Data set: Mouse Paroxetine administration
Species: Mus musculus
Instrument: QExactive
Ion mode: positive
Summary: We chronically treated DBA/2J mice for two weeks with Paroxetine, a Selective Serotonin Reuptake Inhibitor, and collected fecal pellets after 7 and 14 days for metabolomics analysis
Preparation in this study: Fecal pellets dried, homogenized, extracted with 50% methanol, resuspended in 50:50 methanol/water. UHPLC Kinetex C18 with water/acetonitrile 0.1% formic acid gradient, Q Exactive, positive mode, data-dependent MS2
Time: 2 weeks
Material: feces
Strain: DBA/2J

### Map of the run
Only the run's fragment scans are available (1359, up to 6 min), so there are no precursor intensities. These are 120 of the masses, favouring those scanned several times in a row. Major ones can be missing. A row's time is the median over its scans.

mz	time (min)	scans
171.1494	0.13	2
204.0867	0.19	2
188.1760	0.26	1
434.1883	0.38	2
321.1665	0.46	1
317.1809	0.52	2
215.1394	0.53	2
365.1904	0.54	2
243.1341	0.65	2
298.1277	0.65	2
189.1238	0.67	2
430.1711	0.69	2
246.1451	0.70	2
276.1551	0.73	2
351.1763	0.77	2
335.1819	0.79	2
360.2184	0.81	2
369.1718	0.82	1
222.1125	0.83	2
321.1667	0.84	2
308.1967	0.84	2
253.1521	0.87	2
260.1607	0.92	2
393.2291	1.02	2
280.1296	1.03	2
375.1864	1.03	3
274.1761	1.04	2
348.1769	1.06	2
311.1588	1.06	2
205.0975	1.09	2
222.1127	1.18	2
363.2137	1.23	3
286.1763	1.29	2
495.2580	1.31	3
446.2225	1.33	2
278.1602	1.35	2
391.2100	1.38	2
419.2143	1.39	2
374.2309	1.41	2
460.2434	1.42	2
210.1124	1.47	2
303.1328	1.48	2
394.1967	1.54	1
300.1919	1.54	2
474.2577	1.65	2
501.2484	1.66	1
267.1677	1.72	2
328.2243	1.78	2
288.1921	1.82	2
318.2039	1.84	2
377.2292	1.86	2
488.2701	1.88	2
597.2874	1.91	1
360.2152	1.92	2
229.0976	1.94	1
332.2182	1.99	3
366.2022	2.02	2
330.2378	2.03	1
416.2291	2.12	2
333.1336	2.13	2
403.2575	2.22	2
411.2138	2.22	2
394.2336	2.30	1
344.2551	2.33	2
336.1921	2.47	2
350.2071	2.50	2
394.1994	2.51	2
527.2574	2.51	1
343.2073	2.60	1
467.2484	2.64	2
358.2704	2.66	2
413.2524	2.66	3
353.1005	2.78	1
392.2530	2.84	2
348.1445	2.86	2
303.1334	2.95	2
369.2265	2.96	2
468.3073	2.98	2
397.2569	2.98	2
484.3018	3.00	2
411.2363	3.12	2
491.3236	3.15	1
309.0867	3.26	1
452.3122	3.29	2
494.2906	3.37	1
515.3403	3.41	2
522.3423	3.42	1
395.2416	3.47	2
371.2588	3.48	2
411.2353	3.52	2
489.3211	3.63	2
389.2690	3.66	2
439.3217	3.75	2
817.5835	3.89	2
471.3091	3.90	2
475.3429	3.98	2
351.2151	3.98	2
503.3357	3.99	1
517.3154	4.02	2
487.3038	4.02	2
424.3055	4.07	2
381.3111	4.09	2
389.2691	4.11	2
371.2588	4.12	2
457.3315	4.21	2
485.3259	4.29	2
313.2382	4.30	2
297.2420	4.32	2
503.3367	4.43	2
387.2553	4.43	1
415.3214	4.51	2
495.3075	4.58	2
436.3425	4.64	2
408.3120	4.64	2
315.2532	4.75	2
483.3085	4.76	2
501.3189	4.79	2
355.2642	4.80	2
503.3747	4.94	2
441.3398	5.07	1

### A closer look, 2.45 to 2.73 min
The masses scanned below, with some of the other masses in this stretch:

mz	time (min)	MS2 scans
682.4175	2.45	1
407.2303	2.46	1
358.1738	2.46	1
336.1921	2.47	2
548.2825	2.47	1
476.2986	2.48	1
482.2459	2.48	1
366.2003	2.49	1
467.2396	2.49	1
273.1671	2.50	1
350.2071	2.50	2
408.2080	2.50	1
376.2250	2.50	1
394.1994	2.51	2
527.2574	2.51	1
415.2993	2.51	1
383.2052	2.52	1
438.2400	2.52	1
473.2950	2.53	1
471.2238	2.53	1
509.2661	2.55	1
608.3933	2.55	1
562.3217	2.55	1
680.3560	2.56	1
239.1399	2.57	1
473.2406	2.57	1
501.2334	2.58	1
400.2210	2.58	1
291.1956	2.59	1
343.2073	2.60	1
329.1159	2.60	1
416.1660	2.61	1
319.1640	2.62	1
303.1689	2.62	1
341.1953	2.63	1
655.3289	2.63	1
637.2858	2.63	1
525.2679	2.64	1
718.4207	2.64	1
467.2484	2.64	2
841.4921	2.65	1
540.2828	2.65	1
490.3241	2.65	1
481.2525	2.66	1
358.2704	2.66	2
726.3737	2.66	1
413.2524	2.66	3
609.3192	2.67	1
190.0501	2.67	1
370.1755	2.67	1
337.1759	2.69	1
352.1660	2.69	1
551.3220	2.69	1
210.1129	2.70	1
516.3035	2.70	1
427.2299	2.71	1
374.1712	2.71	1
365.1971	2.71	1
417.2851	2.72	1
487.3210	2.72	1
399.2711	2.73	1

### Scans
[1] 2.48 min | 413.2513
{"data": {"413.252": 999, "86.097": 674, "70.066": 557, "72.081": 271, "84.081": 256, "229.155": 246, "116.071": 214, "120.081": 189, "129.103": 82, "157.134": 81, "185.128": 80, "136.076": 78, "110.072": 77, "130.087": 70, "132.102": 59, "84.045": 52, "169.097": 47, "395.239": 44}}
Fragments with one fitting formula: 157.134 C8H17N2O+, 130.087 C6H12NO2+, 116.071 C5H10NO2+, 86.097 C5H12N+, 84.081 C5H10N+, 84.045 C4H6NO+, 72.081 C4H10N+, 70.066 C4H8N+. Commonly read as 86.097 (leucine or isoleucine immonium), 84.081 (lysine or pipecolate immonium), 70.066 (proline immonium), though other structures fit. Candidate ion formulas, none certain: C18H33N6O5+, score 0.32.

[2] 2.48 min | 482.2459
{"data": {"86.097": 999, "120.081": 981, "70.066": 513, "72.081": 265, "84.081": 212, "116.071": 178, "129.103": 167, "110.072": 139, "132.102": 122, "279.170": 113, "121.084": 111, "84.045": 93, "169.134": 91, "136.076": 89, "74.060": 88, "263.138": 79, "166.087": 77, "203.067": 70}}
Fragments with one fitting formula: 169.134 C9H17N2O+, 136.076 C8H10NO+, 116.071 C5H10NO2+, 86.097 C5H12N+, 84.081 C5H10N+, 84.045 C4H6NO+, 74.060 C3H8NO+, 72.081 C4H10N+, 70.066 C4H8N+. Commonly read as 86.097 (leucine or isoleucine immonium), 84.081 (lysine or pipecolate immonium), 70.066 (proline immonium), though other structures fit.

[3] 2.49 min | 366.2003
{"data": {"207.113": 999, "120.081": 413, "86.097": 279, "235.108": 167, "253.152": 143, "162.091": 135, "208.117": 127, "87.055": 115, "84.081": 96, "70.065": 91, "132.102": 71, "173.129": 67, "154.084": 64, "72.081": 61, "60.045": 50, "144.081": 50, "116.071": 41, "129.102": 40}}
C18H28N3O5+; most likely C18H27N3O5 as [M+H]+. No structure assigned.
Peak formulas, by exact mass:
  235.108 = C12H15N2O3+
  207.113 = C11H15N2O2+
  173.129 = C8H17N2O2+
  162.091 = C10H12NO+
  144.081 = C10H10N+
  132.102 = C6H14NO2+
  116.071 = C5H10NO2+
  87.055 = C3H7N2O+
  86.097 = C5H12N+
  84.081 = C5H10N+
  72.081 = C4H10N+
  70.065 = C4H8N+
  60.045 = C2H6NO+
Chance of each structure for C18H27N3O5 [M+H]+:
  Ser-Phe-Ile, CCC(C)C(NC(=O)C(Cc1ccccc1)NC(=O)C(N)CO)C(=O)O, p=17%
  other, p=83%

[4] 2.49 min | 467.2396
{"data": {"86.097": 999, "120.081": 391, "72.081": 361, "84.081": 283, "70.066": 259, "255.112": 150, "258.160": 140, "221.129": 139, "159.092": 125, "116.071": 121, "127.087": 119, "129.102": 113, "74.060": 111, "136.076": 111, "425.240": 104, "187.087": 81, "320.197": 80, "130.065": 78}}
Tentative composition C23H35N2O8+. The call may need more than this one scan.
Peak formulas, by exact mass:
  425.240 = C22H35NO7+•
  258.160 = C17H22O2+•
  255.112 = C15H15N2O2+
  221.129 = C12H17N2O2+
  187.087 = C11H11N2O+
  159.092 = C10H11N2+
  136.076 = C8H10NO+
  130.065 = C9H8N+
  127.087 = C6H11N2O+
  116.071 = C5H10NO2+
  86.097 = C5H12N+
  84.081 = C5H10N+
  74.060 = C3H8NO+
  72.081 = C4H10N+
  70.066 = C4H8N+

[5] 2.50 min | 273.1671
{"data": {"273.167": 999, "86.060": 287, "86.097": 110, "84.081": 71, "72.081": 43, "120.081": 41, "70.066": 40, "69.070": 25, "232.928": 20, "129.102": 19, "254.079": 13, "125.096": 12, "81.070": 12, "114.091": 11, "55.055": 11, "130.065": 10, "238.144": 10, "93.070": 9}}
Fragments with one fitting formula: 86.097 C5H12N+, 86.060 C4H8NO+, 84.081 C5H10N+, 72.081 C4H10N+, 70.066 C4H8N+, 69.070 C5H9+. Commonly read as 86.097 (leucine or isoleucine immonium), 84.081 (lysine or pipecolate immonium), though other structures fit.

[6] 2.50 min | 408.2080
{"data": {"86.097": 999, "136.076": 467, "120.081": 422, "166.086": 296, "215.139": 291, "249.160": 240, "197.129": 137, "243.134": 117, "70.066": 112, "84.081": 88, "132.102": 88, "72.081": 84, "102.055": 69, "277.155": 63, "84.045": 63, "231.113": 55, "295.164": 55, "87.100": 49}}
Fragments with one fitting formula: 102.055 C4H8NO2+, 86.097 C5H12N+, 84.081 C5H10N+, 84.045 C4H6NO+, 72.081 C4H10N+, 70.066 C4H8N+. Commonly read as 86.097 (leucine or isoleucine immonium), though other structures fit.

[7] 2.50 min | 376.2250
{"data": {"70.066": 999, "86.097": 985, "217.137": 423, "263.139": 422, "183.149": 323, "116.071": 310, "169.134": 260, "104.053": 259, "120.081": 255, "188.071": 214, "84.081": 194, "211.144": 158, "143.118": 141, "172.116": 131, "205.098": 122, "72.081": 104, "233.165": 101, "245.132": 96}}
C20H30N3O4+; most likely C20H29N3O4 as [M+H]+. No structure assigned.
Peak formulas, by exact mass:
  263.139 = C14H19N2O3+
  245.132 = C19H17+
  233.165 = C14H21N2O+
  211.144 = C11H19N2O2+
  205.098 = C11H13N2O2+
  188.071 = C11H10NO2+
  183.149 = C10H19N2O+
  169.134 = C9H17N2O+
  143.118 = C7H15N2O+
  116.071 = C5H10NO2+
  86.097 = C5H12N+
  84.081 = C5H10N+
  72.081 = C4H10N+
  70.066 = C4H8N+

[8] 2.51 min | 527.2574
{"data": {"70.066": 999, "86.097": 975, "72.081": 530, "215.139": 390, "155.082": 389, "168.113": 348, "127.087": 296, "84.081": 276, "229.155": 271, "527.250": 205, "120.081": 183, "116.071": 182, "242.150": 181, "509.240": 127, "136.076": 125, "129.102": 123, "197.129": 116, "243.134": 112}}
Fragments with one fitting formula: 116.071 C5H10NO2+, 86.097 C5H12N+, 84.081 C5H10N+, 72.081 C4H10N+, 70.066 C4H8N+. Commonly read as 86.097 (leucine or isoleucine immonium), 84.081 (lysine or pipecolate immonium), 70.066 (proline immonium), though other structures fit.

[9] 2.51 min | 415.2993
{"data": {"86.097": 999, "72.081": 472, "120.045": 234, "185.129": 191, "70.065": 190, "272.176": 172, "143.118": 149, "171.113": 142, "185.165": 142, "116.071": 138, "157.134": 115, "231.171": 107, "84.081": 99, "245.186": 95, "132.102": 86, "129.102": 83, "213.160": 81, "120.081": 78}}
Fragments with one fitting formula: 116.071 C5H10NO2+, 86.097 C5H12N+, 84.081 C5H10N+, 72.081 C4H10N+, 70.065 C4H8N+. Commonly read as 86.097 (leucine or isoleucine immonium), 70.065 (proline immonium), though other structures fit. Candidate ion formulas, none certain: C22H43N2O3S+, score 0.28.

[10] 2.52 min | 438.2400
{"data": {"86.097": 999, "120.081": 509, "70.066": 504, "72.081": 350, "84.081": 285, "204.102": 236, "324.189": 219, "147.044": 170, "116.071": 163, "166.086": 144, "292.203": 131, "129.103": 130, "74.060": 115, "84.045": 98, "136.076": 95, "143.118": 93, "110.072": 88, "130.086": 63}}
[M+H]+ of C25H31N3O4; best candidate, uncertain: Dicoumaroyl Spermidine, O=C(C=Cc1ccc(O)cc1)NCCCCNCCCNC(=O)C=Cc1ccc(O)cc1.
Peak formulas, by exact mass:
  292.203 = C16H26N3O2+
  204.102 = C12H14NO2+
  166.086 = C9H12NO2+
  147.044 = C9H7O2+
  143.118 = C7H15N2O+
  136.076 = C8H10NO+
  130.086 = C6H12NO2+
  116.071 = C5H10NO2+
  110.072 = C5H8N3+
  86.097 = C5H12N+
  84.081 = C5H10N+
  84.045 = C4H6NO+
  74.060 = C3H8NO+
  72.081 = C4H10N+
  70.066 = C4H8N+
Chance of each structure for C25H31N3O4 [M+H]+:
  Dicoumaroyl Spermidine, O=C(C=Cc1ccc(O)cc1)NCCCCNCCCNC(=O)C=Cc1ccc(O)cc1, p=63%
  O=C1CC(c2ccc(O)cc2)NCCCN(C(=O)C=Cc2ccc(O)cc2)CCCCN1, p=5%
  NCCCNCCCCN(C(=O)C=Cc1ccc(O)cc1)C(=O)C=Cc1ccc(O)cc1, p=3%
  other, p=29%

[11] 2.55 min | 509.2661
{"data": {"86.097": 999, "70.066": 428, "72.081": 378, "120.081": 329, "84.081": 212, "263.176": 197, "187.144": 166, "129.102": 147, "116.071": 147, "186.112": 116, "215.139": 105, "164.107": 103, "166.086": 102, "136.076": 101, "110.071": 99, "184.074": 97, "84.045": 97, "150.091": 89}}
Fragments with one fitting formula: 116.071 C5H10NO2+, 86.097 C5H12N+, 84.081 C5H10N+, 84.045 C4H6NO+, 72.081 C4H10N+, 70.066 C4H8N+. Commonly read as 84.081 (lysine or pipecolate immonium), 70.066 (proline immonium), though other structures fit.

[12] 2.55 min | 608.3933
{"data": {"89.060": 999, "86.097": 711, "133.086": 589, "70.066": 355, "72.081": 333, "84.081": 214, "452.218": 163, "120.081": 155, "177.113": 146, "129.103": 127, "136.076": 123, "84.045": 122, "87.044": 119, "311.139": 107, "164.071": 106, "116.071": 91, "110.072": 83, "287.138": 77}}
Fragments with one fitting formula: 116.071 C5H10NO2+, 89.060 C4H9O2+, 87.044 C4H7O2+, 86.097 C5H12N+, 84.081 C5H10N+, 84.045 C4H6NO+, 72.081 C4H10N+, 70.066 C4H8N+. Commonly read as 89.060 (polyethylene glycol unit), 86.097 (leucine or isoleucine immonium), 84.081 (lysine or pipecolate immonium), though other structures fit.

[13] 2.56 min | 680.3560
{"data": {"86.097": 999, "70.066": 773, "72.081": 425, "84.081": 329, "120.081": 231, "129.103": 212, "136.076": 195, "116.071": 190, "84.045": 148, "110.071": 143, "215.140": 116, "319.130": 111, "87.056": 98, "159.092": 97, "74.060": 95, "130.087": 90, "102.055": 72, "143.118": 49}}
Fragments with one fitting formula: 159.092 C10H11N2+, 130.087 C6H12NO2+, 116.071 C5H10NO2+, 102.055 C4H8NO2+, 87.056 C3H7N2O+, 86.097 C5H12N+, 84.081 C5H10N+, 84.045 C4H6NO+, 74.060 C3H8NO+, 72.081 C4H10N+, 70.066 C4H8N+. Commonly read as 86.097 (leucine or isoleucine immonium), 84.081 (lysine or pipecolate immonium), 70.066 (proline immonium), though other structures fit.

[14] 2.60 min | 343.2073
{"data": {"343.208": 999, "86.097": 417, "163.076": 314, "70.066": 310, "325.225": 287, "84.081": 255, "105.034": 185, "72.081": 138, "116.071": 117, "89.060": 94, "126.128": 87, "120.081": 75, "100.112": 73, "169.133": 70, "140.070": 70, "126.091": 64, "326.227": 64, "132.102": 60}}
Fragments with one fitting formula: 126.128 C8H16N+, 116.071 C5H10NO2+, 100.112 C6H14N+, 89.060 C4H9O2+, 86.097 C5H12N+, 84.081 C5H10N+, 72.081 C4H10N+, 70.066 C4H8N+. Commonly read as 89.060 (polyethylene glycol unit), 86.097 (leucine or isoleucine immonium), 84.081 (lysine or pipecolate immonium), though other structures fit.

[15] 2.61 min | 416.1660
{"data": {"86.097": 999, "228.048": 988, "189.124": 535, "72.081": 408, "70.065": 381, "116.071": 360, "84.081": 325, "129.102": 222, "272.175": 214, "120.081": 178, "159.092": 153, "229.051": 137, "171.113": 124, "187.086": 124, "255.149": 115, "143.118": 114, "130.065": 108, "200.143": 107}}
Fragments with one fitting formula: 159.092 C10H11N2+, 143.118 C7H15N2O+, 130.065 C9H8N+, 116.071 C5H10NO2+, 86.097 C5H12N+, 84.081 C5H10N+, 72.081 C4H10N+, 70.065 C4H8N+. Commonly read as 159.092 (tryptophan immonium), 86.097 (leucine or isoleucine immonium), 84.081 (lysine or pipecolate immonium), though other structures fit. Candidate ion formulas, none certain: C17H26N3O9+, score 0.20.

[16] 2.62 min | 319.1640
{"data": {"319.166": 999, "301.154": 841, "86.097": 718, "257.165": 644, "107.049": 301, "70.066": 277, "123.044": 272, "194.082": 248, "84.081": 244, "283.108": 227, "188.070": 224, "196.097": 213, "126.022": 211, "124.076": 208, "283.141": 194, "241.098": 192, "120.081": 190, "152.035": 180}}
Tentative composition C17H23N2O4+. Another ion of the same compound would help confirm this.
Peak formulas, by exact mass:
  319.166 = C17H23N2O4+ (precursor)
  301.154 = C17H21N2O3+ (loss of H2O)
  257.165 = C16H21N2O+ (loss of CH2O3)
  241.098 = C14H13N2O2+
  196.097 = C10H14NO3+
  194.082 = C10H12NO3+
  188.070 = C11H10NO2+
  152.035 = C7H6NO3+
  124.076 = C7H10NO+
  123.044 = C7H7O2+
  107.049 = C7H7O+
  86.097 = C5H12N+
  84.081 = C5H10N+
  70.066 = C4H8N+

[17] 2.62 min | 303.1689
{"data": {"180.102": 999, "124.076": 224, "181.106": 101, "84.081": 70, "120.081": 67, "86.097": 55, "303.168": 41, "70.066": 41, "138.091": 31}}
Tentative composition C17H23N2O3+.
Peak formulas, by exact mass:
  303.168 = C17H23N2O3+ (precursor)
  180.102 = C10H14NO2+
  124.076 = C7H10NO+
  86.097 = C5H12N+
  84.081 = C5H10N+
  70.066 = C4H8N+

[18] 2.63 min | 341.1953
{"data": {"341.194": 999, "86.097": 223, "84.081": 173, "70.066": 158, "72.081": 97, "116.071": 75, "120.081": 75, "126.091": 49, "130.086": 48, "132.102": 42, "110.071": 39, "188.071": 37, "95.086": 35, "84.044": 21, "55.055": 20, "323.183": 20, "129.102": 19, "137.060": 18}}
Fragments with one fitting formula: 116.071 C5H10NO2+, 95.086 C7H11+, 86.097 C5H12N+, 84.081 C5H10N+, 84.044 C4H6NO+, 72.081 C4H10N+, 70.066 C4H8N+, 55.055 C4H7+. Commonly read as 86.097 (leucine or isoleucine immonium), 84.081 (lysine or pipecolate immonium), 70.066 (proline immonium), though other structures fit.

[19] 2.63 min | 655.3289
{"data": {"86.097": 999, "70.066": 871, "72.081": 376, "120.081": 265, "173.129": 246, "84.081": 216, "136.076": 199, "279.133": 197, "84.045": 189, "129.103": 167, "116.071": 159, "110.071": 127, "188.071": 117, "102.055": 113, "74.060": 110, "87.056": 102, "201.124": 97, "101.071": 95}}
Fragments with one fitting formula: 116.071 C5H10NO2+, 102.055 C4H8NO2+, 101.071 C4H9N2O+, 87.056 C3H7N2O+, 86.097 C5H12N+, 84.081 C5H10N+, 84.045 C4H6NO+, 74.060 C3H8NO+, 72.081 C4H10N+, 70.066 C4H8N+. Commonly read as 86.097 (leucine or isoleucine immonium), 84.081 (lysine or pipecolate immonium), 84.045 (glutamate or glutamine fragment), though other structures fit.

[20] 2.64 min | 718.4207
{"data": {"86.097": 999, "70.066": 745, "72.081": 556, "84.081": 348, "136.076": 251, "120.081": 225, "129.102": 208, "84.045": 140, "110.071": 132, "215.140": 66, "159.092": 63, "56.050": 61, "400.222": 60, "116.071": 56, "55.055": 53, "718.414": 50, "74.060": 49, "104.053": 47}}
Fragments with one fitting formula: 116.071 C5H10NO2+, 86.097 C5H12N+, 84.081 C5H10N+, 84.045 C4H6NO+, 72.081 C4H10N+, 70.066 C4H8N+, 56.050 C3H6N+, 55.055 C4H7+. Commonly read as 86.097 (leucine or isoleucine immonium), 84.081 (lysine or pipecolate immonium), 70.066 (proline immonium), though other structures fit.

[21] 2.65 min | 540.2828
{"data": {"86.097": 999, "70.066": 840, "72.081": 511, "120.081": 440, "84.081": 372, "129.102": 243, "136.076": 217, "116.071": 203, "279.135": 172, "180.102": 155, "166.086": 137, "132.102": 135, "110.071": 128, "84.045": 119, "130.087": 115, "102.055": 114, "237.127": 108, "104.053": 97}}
Fragments with one fitting formula: 116.071 C5H10NO2+, 102.055 C4H8NO2+, 86.097 C5H12N+, 84.081 C5H10N+, 84.045 C4H6NO+, 72.081 C4H10N+, 70.066 C4H8N+. Commonly read as 86.097 (leucine or isoleucine immonium), 84.081 (lysine or pipecolate immonium), 70.066 (proline immonium), though other structures fit.

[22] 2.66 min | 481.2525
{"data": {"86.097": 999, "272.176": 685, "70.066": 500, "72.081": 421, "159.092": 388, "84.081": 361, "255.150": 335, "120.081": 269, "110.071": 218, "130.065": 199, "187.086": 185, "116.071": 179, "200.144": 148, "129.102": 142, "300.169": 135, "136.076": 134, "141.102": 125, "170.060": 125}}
Fragments with one fitting formula: 159.092 C10H11N2+, 136.076 C8H10NO+, 130.065 C9H8N+, 116.071 C5H10NO2+, 86.097 C5H12N+, 84.081 C5H10N+, 72.081 C4H10N+, 70.066 C4H8N+. Commonly read as 159.092 (tryptophan immonium), 130.065 (indole methylene), 86.097 (leucine or isoleucine immonium), though other structures fit.

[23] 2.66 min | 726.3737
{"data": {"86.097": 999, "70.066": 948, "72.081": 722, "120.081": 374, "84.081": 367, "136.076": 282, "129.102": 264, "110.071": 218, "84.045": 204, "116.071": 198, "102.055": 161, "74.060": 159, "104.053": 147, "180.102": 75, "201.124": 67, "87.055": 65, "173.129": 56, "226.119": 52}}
Fragments with one fitting formula: 116.071 C5H10NO2+, 102.055 C4H8NO2+, 87.055 C3H7N2O+, 86.097 C5H12N+, 84.081 C5H10N+, 84.045 C4H6NO+, 74.060 C3H8NO+, 72.081 C4H10N+, 70.066 C4H8N+. Commonly read as 86.097 (leucine or isoleucine immonium), 84.081 (lysine or pipecolate immonium), 84.045 (glutamate or glutamine fragment), though other structures fit.

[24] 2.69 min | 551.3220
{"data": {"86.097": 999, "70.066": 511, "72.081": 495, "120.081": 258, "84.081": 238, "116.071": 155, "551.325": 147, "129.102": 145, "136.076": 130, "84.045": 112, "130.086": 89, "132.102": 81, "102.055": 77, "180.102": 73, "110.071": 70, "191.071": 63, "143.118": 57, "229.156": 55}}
Fragments with one fitting formula: 116.071 C5H10NO2+, 102.055 C4H8NO2+, 86.097 C5H12N+, 84.081 C5H10N+, 84.045 C4H6NO+, 72.081 C4H10N+, 70.066 C4H8N+. Commonly read as 86.097 (leucine or isoleucine immonium), 84.081 (lysine or pipecolate immonium), 70.066 (proline immonium), though other structures fit.

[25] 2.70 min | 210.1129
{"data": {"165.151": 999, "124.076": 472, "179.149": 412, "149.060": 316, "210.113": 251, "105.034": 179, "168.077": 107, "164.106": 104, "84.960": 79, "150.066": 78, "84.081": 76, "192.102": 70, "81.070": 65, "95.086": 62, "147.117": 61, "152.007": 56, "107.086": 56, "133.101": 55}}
Tentative composition C11H16NO3+.

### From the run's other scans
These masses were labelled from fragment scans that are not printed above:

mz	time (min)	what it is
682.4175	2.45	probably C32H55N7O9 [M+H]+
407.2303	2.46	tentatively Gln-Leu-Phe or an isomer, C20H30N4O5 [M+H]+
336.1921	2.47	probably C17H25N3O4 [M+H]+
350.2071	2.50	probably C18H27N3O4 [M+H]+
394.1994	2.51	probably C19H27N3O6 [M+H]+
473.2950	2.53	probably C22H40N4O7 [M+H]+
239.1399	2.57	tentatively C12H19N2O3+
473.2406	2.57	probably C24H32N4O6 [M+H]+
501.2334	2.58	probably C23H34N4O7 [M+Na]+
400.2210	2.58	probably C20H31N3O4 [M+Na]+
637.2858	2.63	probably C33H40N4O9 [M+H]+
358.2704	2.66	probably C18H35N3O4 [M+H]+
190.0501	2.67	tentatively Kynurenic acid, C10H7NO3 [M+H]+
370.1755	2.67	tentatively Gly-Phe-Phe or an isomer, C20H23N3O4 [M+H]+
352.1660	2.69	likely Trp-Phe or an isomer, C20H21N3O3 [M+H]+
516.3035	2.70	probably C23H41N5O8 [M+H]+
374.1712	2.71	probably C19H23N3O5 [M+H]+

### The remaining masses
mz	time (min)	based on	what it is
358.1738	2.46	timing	probably [M+Na]+ of the molecule that gives 336.1921 (C17H25N3O4)
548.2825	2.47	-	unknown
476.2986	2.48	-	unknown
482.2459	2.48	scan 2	unknown
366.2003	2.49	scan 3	probably C18H27N3O5 [M+H]+
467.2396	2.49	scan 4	tentatively C23H35N2O8+
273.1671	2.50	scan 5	unknown
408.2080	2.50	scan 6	unknown
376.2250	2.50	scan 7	probably C20H29N3O4 [M+H]+
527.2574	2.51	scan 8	unknown
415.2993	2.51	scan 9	unknown
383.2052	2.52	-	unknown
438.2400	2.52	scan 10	tentatively Dicoumaroyl Spermidine, C25H31N3O4 [M+H]+
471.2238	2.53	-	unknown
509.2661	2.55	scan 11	unknown
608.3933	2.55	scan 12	unknown
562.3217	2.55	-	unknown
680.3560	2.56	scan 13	unknown
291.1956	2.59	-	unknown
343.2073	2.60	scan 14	unknown
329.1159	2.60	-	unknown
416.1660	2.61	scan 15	unknown
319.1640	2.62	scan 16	tentatively C17H23N2O4+
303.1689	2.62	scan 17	tentatively C17H23N2O3+
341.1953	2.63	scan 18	unknown
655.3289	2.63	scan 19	unknown
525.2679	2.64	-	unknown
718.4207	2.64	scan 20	unknown
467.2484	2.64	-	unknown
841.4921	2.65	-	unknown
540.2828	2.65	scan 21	unknown
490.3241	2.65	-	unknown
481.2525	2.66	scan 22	unknown
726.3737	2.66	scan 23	unknown
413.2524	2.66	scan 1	unknown
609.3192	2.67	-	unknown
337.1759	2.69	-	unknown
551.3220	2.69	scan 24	unknown
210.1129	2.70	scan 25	tentatively C11H16NO3+
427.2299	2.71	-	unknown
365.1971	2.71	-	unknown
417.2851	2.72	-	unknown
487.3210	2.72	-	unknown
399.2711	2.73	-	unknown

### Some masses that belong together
- At 2.47 min, 2 masses probably come from one molecule, C17H25N3O4: 336.1921 [M+H]+ and 358.1738 [M+Na]+.